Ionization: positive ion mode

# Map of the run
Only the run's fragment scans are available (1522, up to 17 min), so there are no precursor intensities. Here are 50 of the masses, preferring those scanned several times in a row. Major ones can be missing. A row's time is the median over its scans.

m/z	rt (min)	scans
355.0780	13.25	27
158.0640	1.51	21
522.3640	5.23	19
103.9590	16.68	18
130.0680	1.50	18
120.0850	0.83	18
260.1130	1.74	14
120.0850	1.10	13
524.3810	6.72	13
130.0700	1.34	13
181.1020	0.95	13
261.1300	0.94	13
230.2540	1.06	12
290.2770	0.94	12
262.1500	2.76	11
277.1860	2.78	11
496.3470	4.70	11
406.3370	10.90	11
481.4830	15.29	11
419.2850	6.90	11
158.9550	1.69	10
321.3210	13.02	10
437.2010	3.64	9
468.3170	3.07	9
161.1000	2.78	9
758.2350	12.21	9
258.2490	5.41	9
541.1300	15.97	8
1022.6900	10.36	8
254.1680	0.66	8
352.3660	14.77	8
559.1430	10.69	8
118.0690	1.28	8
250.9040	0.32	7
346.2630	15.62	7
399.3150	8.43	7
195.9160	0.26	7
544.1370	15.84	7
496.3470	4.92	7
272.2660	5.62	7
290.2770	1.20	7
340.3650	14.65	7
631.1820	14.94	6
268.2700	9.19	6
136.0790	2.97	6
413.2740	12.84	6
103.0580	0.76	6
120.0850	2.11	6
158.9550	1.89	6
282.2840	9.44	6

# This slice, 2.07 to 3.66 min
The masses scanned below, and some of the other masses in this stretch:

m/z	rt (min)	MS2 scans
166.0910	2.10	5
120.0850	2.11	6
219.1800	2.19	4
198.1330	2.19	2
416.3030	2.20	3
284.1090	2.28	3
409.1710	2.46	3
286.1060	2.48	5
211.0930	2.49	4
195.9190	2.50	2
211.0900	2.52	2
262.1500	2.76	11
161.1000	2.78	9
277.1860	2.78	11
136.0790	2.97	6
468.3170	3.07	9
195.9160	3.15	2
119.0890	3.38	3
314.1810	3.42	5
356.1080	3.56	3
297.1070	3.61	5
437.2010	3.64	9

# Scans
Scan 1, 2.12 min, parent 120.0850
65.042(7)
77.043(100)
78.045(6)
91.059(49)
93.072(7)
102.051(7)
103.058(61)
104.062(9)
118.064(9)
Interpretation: The ion is C5H14NS+.

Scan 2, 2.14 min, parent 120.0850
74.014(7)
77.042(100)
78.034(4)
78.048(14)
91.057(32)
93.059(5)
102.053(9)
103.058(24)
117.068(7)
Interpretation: Best ion formula, uncertain: C5H14NS+. This spectrum alone may not be enough to confirm it. Confidence 0.78.
Peak assignments: 103.058 C5H11S+; 91.057 C4H11S+; 77.042 C3H9S+

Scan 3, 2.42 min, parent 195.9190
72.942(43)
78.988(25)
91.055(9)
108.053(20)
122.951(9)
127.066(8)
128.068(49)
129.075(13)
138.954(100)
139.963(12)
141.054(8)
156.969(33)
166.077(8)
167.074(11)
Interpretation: Reads as inorganic or metal-containing ion. This scan alone may not settle the call. Confidence 0.74.

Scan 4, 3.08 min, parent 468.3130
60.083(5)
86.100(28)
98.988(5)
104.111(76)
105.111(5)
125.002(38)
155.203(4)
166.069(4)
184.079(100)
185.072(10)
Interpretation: Best ion formula, uncertain: C22H47NO7P+. This scan alone may not settle the call. Some main peaks are unassigned, so the spectrum may be mixed.

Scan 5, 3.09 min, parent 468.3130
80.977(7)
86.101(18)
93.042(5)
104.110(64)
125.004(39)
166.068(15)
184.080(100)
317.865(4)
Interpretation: Best ion formula, uncertain: C22H47NO7P+. This scan alone may not settle the call.

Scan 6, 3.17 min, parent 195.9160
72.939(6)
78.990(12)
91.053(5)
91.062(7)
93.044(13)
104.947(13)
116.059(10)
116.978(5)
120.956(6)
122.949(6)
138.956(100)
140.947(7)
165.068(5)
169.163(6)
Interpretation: Reads as inorganic or metal-containing ion. This scan alone may not settle the call. Confidence 0.75.

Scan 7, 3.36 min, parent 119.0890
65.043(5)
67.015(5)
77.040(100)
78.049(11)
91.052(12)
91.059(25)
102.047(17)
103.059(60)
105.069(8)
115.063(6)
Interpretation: C6H15S+; most likely C6H14S as [M+H]+. No structure assigned. Some main peaks are unassigned, so the spectrum may be mixed.

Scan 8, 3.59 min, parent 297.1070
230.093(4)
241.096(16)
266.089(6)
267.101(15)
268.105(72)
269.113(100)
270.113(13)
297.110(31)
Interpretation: The ion is C20H13N2O+. This scan alone may not settle the call.

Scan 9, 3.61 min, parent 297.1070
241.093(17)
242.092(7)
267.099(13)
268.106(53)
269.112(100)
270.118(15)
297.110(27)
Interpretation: Best ion formula, uncertain: C20H13N2O+. This scan alone may not settle the call.

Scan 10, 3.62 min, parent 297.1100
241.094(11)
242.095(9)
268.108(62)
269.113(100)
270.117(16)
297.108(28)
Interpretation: Best ion formula, uncertain: C17H17N2OS+. This scan alone may not settle the call.

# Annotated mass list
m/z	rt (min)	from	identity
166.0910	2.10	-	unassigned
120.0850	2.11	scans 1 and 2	probably C5H14NS+
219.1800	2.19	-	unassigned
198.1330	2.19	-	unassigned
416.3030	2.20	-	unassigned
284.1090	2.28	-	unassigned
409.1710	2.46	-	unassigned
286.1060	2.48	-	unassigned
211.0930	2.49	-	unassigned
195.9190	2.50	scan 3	probably an inorganic or metal-containing ion
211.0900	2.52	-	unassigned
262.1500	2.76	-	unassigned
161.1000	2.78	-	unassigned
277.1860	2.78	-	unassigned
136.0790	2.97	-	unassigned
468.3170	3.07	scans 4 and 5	tentatively C22H47NO7P+ (the spectrum may be mixed)
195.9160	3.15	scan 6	probably an inorganic or metal-containing ion
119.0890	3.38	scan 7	probably C6H14S [M+H]+ (the spectrum may be mixed)
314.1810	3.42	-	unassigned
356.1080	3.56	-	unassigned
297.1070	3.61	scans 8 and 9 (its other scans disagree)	probably C20H13N2O+
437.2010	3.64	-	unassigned